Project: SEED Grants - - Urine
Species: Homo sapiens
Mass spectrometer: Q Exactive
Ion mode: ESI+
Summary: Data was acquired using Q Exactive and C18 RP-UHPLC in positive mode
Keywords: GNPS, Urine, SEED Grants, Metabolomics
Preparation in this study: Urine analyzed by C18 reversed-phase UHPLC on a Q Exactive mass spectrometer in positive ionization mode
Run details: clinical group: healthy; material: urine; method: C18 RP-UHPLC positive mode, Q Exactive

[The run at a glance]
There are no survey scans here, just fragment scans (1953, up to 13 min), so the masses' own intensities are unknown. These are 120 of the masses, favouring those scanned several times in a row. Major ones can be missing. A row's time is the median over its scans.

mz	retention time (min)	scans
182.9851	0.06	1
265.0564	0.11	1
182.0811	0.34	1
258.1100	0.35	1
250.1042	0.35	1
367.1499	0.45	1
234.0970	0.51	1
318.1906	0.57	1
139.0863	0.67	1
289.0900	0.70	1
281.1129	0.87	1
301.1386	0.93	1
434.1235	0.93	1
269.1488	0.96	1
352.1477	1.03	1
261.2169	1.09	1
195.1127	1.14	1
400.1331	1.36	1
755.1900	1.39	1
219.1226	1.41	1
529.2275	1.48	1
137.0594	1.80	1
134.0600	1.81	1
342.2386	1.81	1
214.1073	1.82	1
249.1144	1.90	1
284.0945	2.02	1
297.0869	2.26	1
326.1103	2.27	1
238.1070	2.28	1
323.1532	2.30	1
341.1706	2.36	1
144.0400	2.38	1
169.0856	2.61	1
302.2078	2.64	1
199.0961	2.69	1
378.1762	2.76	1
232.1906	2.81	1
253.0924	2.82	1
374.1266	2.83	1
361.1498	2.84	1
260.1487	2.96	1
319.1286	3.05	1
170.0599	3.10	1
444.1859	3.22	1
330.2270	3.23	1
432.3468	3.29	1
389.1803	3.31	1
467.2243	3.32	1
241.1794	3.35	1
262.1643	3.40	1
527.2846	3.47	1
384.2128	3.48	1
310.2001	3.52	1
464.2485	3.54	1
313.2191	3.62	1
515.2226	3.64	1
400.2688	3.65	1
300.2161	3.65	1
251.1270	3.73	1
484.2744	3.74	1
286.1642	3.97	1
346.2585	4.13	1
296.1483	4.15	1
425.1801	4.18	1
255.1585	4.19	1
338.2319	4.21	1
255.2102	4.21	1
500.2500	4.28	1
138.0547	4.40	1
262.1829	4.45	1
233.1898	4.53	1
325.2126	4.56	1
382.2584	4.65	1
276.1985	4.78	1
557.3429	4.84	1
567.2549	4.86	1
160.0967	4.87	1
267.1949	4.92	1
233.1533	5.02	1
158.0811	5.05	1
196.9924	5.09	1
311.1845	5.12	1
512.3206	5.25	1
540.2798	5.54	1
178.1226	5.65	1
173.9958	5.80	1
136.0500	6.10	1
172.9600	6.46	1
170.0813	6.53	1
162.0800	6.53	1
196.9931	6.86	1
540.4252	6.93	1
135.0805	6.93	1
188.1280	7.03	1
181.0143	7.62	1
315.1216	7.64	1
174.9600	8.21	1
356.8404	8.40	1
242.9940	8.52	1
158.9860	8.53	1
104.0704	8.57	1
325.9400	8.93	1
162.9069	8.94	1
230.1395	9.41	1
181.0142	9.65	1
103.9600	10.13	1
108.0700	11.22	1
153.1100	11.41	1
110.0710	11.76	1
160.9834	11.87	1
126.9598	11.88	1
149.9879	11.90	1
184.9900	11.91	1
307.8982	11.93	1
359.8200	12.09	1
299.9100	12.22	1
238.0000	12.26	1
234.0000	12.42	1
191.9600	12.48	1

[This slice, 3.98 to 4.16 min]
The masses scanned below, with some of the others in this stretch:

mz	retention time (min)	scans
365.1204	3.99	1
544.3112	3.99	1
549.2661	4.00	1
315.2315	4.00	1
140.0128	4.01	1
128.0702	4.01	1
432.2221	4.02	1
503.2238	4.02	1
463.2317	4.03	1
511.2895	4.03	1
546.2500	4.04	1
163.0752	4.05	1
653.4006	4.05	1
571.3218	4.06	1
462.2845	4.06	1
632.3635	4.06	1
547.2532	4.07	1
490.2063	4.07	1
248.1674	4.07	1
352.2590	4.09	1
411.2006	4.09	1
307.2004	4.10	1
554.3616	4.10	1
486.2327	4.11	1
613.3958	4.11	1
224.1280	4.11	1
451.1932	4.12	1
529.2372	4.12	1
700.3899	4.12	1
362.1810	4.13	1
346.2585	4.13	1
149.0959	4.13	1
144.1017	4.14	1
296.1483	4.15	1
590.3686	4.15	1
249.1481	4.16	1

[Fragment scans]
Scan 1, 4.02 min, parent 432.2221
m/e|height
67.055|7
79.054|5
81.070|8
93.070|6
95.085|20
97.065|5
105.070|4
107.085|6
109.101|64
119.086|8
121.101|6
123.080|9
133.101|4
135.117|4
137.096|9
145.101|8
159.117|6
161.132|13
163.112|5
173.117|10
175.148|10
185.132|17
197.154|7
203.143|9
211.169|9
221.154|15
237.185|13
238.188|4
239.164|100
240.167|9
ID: Ion formula C20H34NO9+; adduct and structure open. (p = 0.98).
Assigned peaks:
  67.055 C5H7+
  79.054 C6H7+
  81.070 C6H9+
  93.070 C7H9+
  95.085 C7H11+
  97.065 C6H9O+
  105.070 C8H9+
  107.085 C8H11+
  109.101 C8H13+
  119.086 C9H11+
  121.101 C9H13+
  123.080 C8H11O+
  133.101 C10H13+
  135.117 C10H15+
  137.096 C9H13O+
  145.101 C11H13+
  159.117 C12H15+
  161.132 C12H17+
  163.112 C11H15O+
  173.117 C9H17O3+
  175.148 C13H19+
  185.132 C14H17+
  197.154 C12H21O2+
  203.143 C14H19O+
  211.169 C13H23O2+
  221.154 C14H21O2+
  237.185 C15H25O2+
  239.164 C14H23O3+

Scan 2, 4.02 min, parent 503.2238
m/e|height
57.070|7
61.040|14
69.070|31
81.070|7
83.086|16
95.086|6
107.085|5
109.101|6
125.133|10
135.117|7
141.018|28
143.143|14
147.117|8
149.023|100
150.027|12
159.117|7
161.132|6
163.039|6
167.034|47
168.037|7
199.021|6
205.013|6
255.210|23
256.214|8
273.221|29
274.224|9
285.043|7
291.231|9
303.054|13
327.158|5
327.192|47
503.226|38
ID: C25H36NaO9+; most likely C25H36O9 as [M+Na]+. No structure assigned. (p = 0.91).
Assigned peaks:
  57.070 C4H9+
  69.070 C5H9+
  81.070 C6H9+
  83.086 C6H11+
  95.086 C7H11+
  107.085 C8H11+
  109.101 C8H13+
  125.133 C9H17+
  135.117 C10H15+
  141.018 C6H5O4+
  143.143 C9H19O+
  147.117 C11H15+
  149.023 C8H5O3+
  159.117 C12H15+
  161.132 C12H17+
  163.039 C9H7O3+
  167.034 C8H7O4+
  199.021 C6H8NaO6+
  255.210 C19H27+
  273.221 C19H29O+
  327.192 C19H28NaO3+
  503.226 C25H36NaO9+ precursor

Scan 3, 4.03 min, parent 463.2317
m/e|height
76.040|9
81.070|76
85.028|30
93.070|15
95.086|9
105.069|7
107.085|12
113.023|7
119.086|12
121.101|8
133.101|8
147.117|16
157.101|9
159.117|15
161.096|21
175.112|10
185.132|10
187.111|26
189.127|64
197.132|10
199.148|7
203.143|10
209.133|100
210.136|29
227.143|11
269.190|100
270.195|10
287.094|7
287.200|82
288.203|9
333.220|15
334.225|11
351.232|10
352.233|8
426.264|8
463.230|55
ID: C25H35O8+; most likely C25H34O8 as [M+H]+. No structure assigned. (p = 0.75).
Assigned peaks:
  81.070 C6H9+
  85.028 C4H5O2+
  93.070 C7H9+
  95.086 C7H11+
  105.069 C8H9+
  107.085 C8H11+
  113.023 C5H5O3+
  119.086 C9H11+
  121.101 C9H13+
  133.101 C10H13+
  147.117 C11H15+
  157.101 C12H13+
  159.117 C12H15+
  161.096 C11H13O+
  175.112 C12H15O+
  185.132 C14H17+
  187.111 C13H15O+
  189.127 C13H17O+
  197.132 C15H17+
  199.148 C15H19+
  203.143 C14H19O+
  209.133 C16H17+
  227.143 C16H19O+
  269.190 C19H25O+
  287.200 C19H27O2+
  333.220 C24H29O+
  351.232 C24H31O2+
  463.230 C25H35O8+ precursor
Structure candidates for C25H34O8 [M+H]+, most likely first:
  7% 6-dehydrotestosterone 17-glucosiduronic acid, CC12CCC(=O)C=C1C=CC1C2CCC2(C)C(OC3OC(C(=O)O)C(O)C(O)C3O)CCC12
  5% CC12CCC3C(CC=C4C=C(OC5OC(C(=O)O)C(O)C(O)C5O)CCC43C)C1CCC2=O
  88% not listed

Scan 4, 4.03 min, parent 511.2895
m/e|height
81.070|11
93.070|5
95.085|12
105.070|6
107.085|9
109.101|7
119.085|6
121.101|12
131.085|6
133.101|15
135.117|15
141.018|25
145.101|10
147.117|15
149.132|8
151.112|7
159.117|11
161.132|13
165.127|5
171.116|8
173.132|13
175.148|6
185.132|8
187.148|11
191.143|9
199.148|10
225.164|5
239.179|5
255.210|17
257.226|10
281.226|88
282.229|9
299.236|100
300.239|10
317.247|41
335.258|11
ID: C27H43O9+; most likely C27H42O9 as [M+H]+. No structure assigned. (p = 0.94). Likely class: Steroids and steroid derivatives.
Assigned peaks:
  81.070 C6H9+
  93.070 C7H9+
  95.085 C7H11+
  105.070 C8H9+
  107.085 C8H11+
  109.101 C8H13+
  119.085 C9H11+
  121.101 C9H13+
  131.085 C10H11+
  133.101 C10H13+
  135.117 C10H15+
  141.018 C6H5O4+
  145.101 C11H13+
  147.117 C11H15+
  149.132 C11H17+
  151.112 C10H15O+
  159.117 C12H15+
  161.132 C12H17+
  165.127 C11H17O+
  171.116 C13H15+
  173.132 C13H17+
  175.148 C13H19+
  185.132 C14H17+
  187.148 C14H19+
  191.143 C13H19O+
  199.148 C15H19+
  225.164 C17H21+
  239.179 C18H23+
  255.210 C19H27+
  257.226 C19H29+
  281.226 C21H29+
  299.236 C21H31O+
  317.247 C21H33O2+
  335.258 C21H35O3+

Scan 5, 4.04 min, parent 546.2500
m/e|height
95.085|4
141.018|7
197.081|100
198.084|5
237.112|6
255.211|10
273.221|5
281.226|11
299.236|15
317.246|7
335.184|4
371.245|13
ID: C25H40NO12+; most likely C25H36O12 as [M+NH4]+. No structure assigned. (p = 0.97).
Assigned peaks:
  95.085 C7H11+
  141.018 C6H5O4+
  197.081 C10H13O4+
  237.112 C13H17O4+
  255.211 C19H27+
  273.221 C19H29O+
  281.226 C21H29+
  299.236 C21H31O+
  317.246 C21H33O2+
  335.184 C19H27O5+
  371.245 C23H33NO3+•

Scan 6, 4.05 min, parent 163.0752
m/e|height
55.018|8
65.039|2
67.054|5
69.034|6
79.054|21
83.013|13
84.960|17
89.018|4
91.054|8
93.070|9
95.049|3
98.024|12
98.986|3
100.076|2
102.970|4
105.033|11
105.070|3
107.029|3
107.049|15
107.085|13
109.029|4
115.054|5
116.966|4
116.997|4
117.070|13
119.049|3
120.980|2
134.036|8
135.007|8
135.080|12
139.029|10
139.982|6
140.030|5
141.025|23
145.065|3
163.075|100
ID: Ion formula C10H11O2+; adduct and structure open. (p = 0.99).
Assigned peaks:
  55.018 C3H3O+
  65.039 C5H5+ loss of C5H6O2
  67.054 C5H7+ loss of C5H4O2
  69.034 C4H5O+ loss of C6H6O
  79.054 C6H7+ loss of C4H4O2
  83.013 C4H3O2+ loss of C6H8
  91.054 C7H7+ loss of C3H4O2
  93.070 C7H9+ loss of C3H2O2
  95.049 C6H7O+ loss of C4H4O
  105.033 C7H5O+ loss of C3H6O
  105.070 C8H9+ loss of C2H2O2
  107.049 C7H7O+ loss of C3H4O
  107.085 C8H11+ loss of C2O2
  109.029 C6H5O2+ loss of C4H6
  115.054 C9H7+ loss of CH4O2
  117.070 C9H9+ loss of CH2O2
  119.049 C8H7O+ loss of C2H4O
  134.036 C8H6O2+•
  135.080 C9H11O+ loss of CO
  145.065 C10H9O+ loss of H2O
  163.075 C10H11O2+ precursor

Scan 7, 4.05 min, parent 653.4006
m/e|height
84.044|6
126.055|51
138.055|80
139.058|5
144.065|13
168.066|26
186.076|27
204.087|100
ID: Tentatively CC(=O)NC1C(OC2CCC3(C)C(C2)CC(O)C2C3CCC3(C)C(C(C)CCC(=O)NCC(=O)O)CCC23)OC(CO)C(O)C1O or a related isomer (C34H56N2O10, [M+H]+). (p = 0.51). Likely class: Steroids and steroid derivatives.
Assigned peaks:
  84.044 C4H6NO+
  126.055 C6H8NO2+
  138.055 C7H8NO2+
  144.065 C6H10NO3+
  168.066 C8H10NO3+
  186.076 C8H12NO4+
  204.087 C8H14NO5+

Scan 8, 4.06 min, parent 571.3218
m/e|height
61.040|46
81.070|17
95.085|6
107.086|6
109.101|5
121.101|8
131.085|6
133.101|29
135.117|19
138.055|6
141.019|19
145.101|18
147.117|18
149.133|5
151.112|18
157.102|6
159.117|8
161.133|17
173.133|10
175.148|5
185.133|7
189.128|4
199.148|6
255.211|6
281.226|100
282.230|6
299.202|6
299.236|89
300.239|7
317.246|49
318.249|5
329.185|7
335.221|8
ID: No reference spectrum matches. Tentative formulas, best first: C28H47N2O10+ 0.44. By mass alone: 173.133 C13H17+, 161.133 C12H17+, 159.117 C12H15+, 157.102 C12H13+, 151.112 C10H15O+, 147.117 C11H15+, 145.101 C11H13+, 141.019 C6H5O4+, 138.055 C7H8NO2+, 135.117 C10H15+, 133.101 C10H13+, 131.085 C10H11+, 121.101 C9H13+, 109.101 C8H13+, 107.086 C8H11+, 95.085 C7H11+, 81.070 C6H9+.

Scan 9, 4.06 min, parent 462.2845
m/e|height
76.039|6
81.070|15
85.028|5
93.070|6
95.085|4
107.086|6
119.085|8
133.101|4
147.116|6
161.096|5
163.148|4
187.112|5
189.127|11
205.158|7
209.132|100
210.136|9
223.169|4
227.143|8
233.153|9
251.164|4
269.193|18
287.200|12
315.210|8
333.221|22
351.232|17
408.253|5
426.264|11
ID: C26H40NO6+; most likely C26H39NO6 as [M+H]+. No structure assigned. (p = 0.77). Likely class: Steroids and steroid derivatives.
Assigned peaks:
  76.039 C2H6NO2+
  81.070 C6H9+
  85.028 C4H5O2+
  93.070 C7H9+
  95.085 C7H11+
  107.086 C8H11+
  119.085 C9H11+
  133.101 C10H13+
  147.116 C11H15+
  161.096 C11H13O+
  163.148 C12H19+
  187.112 C13H15O+
  189.127 C13H17O+
  205.158 C14H21O+
  209.132 C16H17+
  223.169 C14H23O2+
  227.143 C16H19O+
  233.153 C15H21O2+
  251.164 C15H23O3+
  287.200 C19H27O2+
  315.210 C24H27+
  333.221 C24H29O+
  351.232 C24H31O2+
  408.253 C26H34NO3+ loss of 3 H2O
  426.264 C26H36NO4+ loss of 2 H2O
Structure candidates for C26H39NO6 [M+H]+, most likely first:
  10% CC(CCC(=O)NCC(=O)O)C1CCC2C3C(O)CC4=CC(=O)CCC4(C)C3CC(O)C12C (in silico)
  90% not listed

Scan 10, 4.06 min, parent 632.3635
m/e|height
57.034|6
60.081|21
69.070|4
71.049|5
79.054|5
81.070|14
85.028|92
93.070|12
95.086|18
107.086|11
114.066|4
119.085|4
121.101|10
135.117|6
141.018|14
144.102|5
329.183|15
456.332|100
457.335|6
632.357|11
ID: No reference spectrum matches. Tentative formulas, best first: C31H54NO12+ 0.62. Under C31H54NO12+: fragments: 456.332 C25H46NO6+, 141.018 C6H5O4+, 135.117 C10H15+, 121.101 C9H13+, 119.085 C9H11+, 107.086 C8H11+, 95.086 C7H11+, 93.070 C7H9+, 85.028 C4H5O2+, 81.070 C6H9+, 79.054 C6H7+, 71.049 C4H7O+, 69.070 C5H9+, 57.034 C3H5O+. Losses from the precursor: C6H8O6 to 456.332.

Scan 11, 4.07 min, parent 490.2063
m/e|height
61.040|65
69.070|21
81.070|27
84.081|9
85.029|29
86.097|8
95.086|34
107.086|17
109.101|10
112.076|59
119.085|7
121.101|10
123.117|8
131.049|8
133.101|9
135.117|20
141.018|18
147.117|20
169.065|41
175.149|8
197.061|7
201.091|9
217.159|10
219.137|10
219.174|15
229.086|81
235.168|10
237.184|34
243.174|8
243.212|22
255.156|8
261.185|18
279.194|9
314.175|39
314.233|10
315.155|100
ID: C25H32NO9+; most likely C25H31NO9 as [M+H]+. No structure assigned. This scan alone may not settle the call. (p = 0.83).
Assigned peaks:
  69.070 C5H9+
  81.070 C6H9+
  84.081 C5H10N+
  85.029 C4H5O2+
  86.097 C5H12N+
  95.086 C7H11+
  107.086 C8H11+
  109.101 C8H13+
  112.076 C6H10NO+
  119.085 C9H11+
  121.101 C9H13+
  123.117 C9H15+
  131.049 C9H7O+
  133.101 C10H13+
  135.117 C10H15+
  141.018 C6H5O4+
  147.117 C11H15+
  169.065 C12H9O+
  175.149 C13H19+
  201.091 C13H13O2+
  217.159 C15H21O+
  219.137 C14H19O2+
  219.174 C15H23O+
  229.086 C14H13O3+
  235.168 C15H23O2+
  237.184 C15H25O2+
  243.174 C17H23O+
  261.185 C17H25O2+
  279.194 C17H27O3+
  314.175 C19H24NO3+
Structure candidates for C25H31NO9 [M+H]+, most likely first:
  12% COc1cc(C=CC=CC=CC(=O)N2CCCCC2)ccc1OC1OC(C(=O)O)C(O)C(O)C1O (in silico)
  88% not listed

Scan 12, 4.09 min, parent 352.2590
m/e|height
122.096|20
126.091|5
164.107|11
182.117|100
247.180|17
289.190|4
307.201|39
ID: Tentative composition C19H34N3O3+. (p = 0.82).
Assigned peaks:
  122.096 C8H12N+
  126.091 C7H12NO+
  164.107 C10H14NO+
  182.117 C10H16NO2+
  247.180 C15H23N2O+
  289.190 C17H25N2O2+
  307.201 C17H27N2O3+ loss of C2H7N

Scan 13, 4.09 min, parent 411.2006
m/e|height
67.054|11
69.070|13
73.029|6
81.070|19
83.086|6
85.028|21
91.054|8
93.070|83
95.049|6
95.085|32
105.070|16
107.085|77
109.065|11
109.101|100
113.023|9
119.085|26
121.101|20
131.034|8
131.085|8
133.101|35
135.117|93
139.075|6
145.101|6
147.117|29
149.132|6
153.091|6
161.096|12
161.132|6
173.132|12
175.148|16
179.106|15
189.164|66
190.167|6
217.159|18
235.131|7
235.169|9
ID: Tentative composition C21H31O8+. (p = 0.81).
Assigned peaks:
  67.054 C5H7+
  69.070 C5H9+
  73.029 C3H5O2+
  81.070 C6H9+
  83.086 C6H11+
  85.028 C4H5O2+
  91.054 C7H7+
  93.070 C7H9+
  95.049 C6H7O+
  95.085 C7H11+
  105.070 C8H9+
  107.085 C8H11+
  109.065 C7H9O+
  109.101 C8H13+
  113.023 C5H5O3+
  119.085 C9H11+
  121.101 C9H13+
  131.034 C5H7O4+
  131.085 C10H11+
  133.101 C10H13+
  135.117 C10H15+
  139.075 C8H11O2+
  145.101 C11H13+
  147.117 C11H15+
  149.132 C11H17+
  153.091 C9H13O2+
  161.096 C11H13O+
  161.132 C12H17+
  173.132 C13H17+
  175.148 C13H19+
  179.106 C11H15O2+
  189.164 C14H21+
  217.159 C15H21O+
  235.169 C15H23O2+

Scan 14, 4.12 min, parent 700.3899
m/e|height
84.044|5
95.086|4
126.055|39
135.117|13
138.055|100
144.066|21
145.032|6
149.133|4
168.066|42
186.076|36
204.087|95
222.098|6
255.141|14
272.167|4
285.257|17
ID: C35H58NO13+; most likely C35H57NO13 as [M+H]+. No structure assigned. (p = 0.88). Likely class: Steroids and steroid derivatives.
Assigned peaks:
  84.044 C4H6NO+
  95.086 C7H11+
  126.055 C6H8NO2+
  135.117 C10H15+
  138.055 C7H8NO2+
  144.066 C6H10NO3+
  149.133 C11H17+
  168.066 C8H10NO3+
  186.076 C8H12NO4+
  204.087 C8H14NO5+
  222.098 C8H16NO6+
  285.257 C21H33+

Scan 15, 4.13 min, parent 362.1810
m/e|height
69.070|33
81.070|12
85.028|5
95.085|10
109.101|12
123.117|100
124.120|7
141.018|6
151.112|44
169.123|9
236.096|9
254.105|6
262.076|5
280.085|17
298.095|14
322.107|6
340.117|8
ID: C16H28NO8+; most likely C16H24O8 as [M+NH4]+. No structure assigned. (p = 0.97).
Assigned peaks:
  69.070 C5H9+
  81.070 C6H9+
  85.028 C4H5O2+
  95.085 C7H11+
  109.101 C8H13+
  123.117 C9H15+
  141.018 C6H5O4+
  151.112 C10H15O+
  169.123 C10H17O2+
Structure candidates for C16H24O8 [M+NH4]+, most likely first:
  9% CC(C)=CCCC(C)=CC(=O)OC1OC(C(=O)O)C(O)C(O)C1O (in silico)
  3% CC(C)=CC1C(C(=O)OC2OC(C(=O)O)C(O)C(O)C2O)C1(C)C
  88% not listed

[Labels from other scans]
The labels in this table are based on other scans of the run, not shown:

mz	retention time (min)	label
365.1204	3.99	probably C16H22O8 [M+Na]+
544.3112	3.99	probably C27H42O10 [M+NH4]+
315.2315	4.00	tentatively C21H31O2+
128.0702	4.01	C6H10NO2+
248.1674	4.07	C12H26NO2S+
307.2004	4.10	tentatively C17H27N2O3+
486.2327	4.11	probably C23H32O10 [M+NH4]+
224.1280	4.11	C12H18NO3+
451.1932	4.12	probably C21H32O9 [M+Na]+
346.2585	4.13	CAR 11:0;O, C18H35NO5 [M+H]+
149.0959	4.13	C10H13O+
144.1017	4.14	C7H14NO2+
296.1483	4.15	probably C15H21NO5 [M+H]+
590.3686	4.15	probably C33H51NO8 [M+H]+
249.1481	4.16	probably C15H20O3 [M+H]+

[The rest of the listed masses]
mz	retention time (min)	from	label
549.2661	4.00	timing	probably [M+Na]+ of the molecule that gives 544.3112 (C27H42O10)
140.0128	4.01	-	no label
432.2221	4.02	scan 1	C20H34NO9+
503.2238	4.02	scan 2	probably C25H36O9 [M+Na]+
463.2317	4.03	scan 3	probably C25H34O8 [M+H]+
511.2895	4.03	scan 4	probably C27H42O9 [M+H]+
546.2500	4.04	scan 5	probably C25H36O12 [M+NH4]+
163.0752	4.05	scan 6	C10H11O2+
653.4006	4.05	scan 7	tentatively CC(=O)NC1C(OC2CCC3(C)C(C2)CC(O)C2C3CCC3(C)C(C(C)CCC(=O)NCC(=O)O)CCC23)OC(CO)C(O)C1O or an isomer, C34H56N2O10 [M+H]+
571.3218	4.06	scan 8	no label
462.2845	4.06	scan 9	probably C26H39NO6 [M+H]+
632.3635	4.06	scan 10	no label
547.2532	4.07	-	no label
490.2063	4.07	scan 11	probably C25H31NO9 [M+H]+
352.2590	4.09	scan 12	tentatively C19H34N3O3+
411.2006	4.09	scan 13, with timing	probably [M+H-H2O]+ of the molecule that gives 451.1932 (C21H32O9)
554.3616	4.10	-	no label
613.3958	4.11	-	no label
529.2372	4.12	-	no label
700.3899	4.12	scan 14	probably C35H57NO13 [M+H]+
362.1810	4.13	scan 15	probably C16H24O8 [M+NH4]+

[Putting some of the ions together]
- At 3.99 min, 2 masses probably come from one molecule, C27H42O10: 544.3112 [M+NH4]+ and 549.2661 [M+Na]+.
- At 4.12 min, 2 masses probably come from one molecule, C21H32O9: 451.1932 [M+Na]+ and 411.2006 [M+H-H2O]+.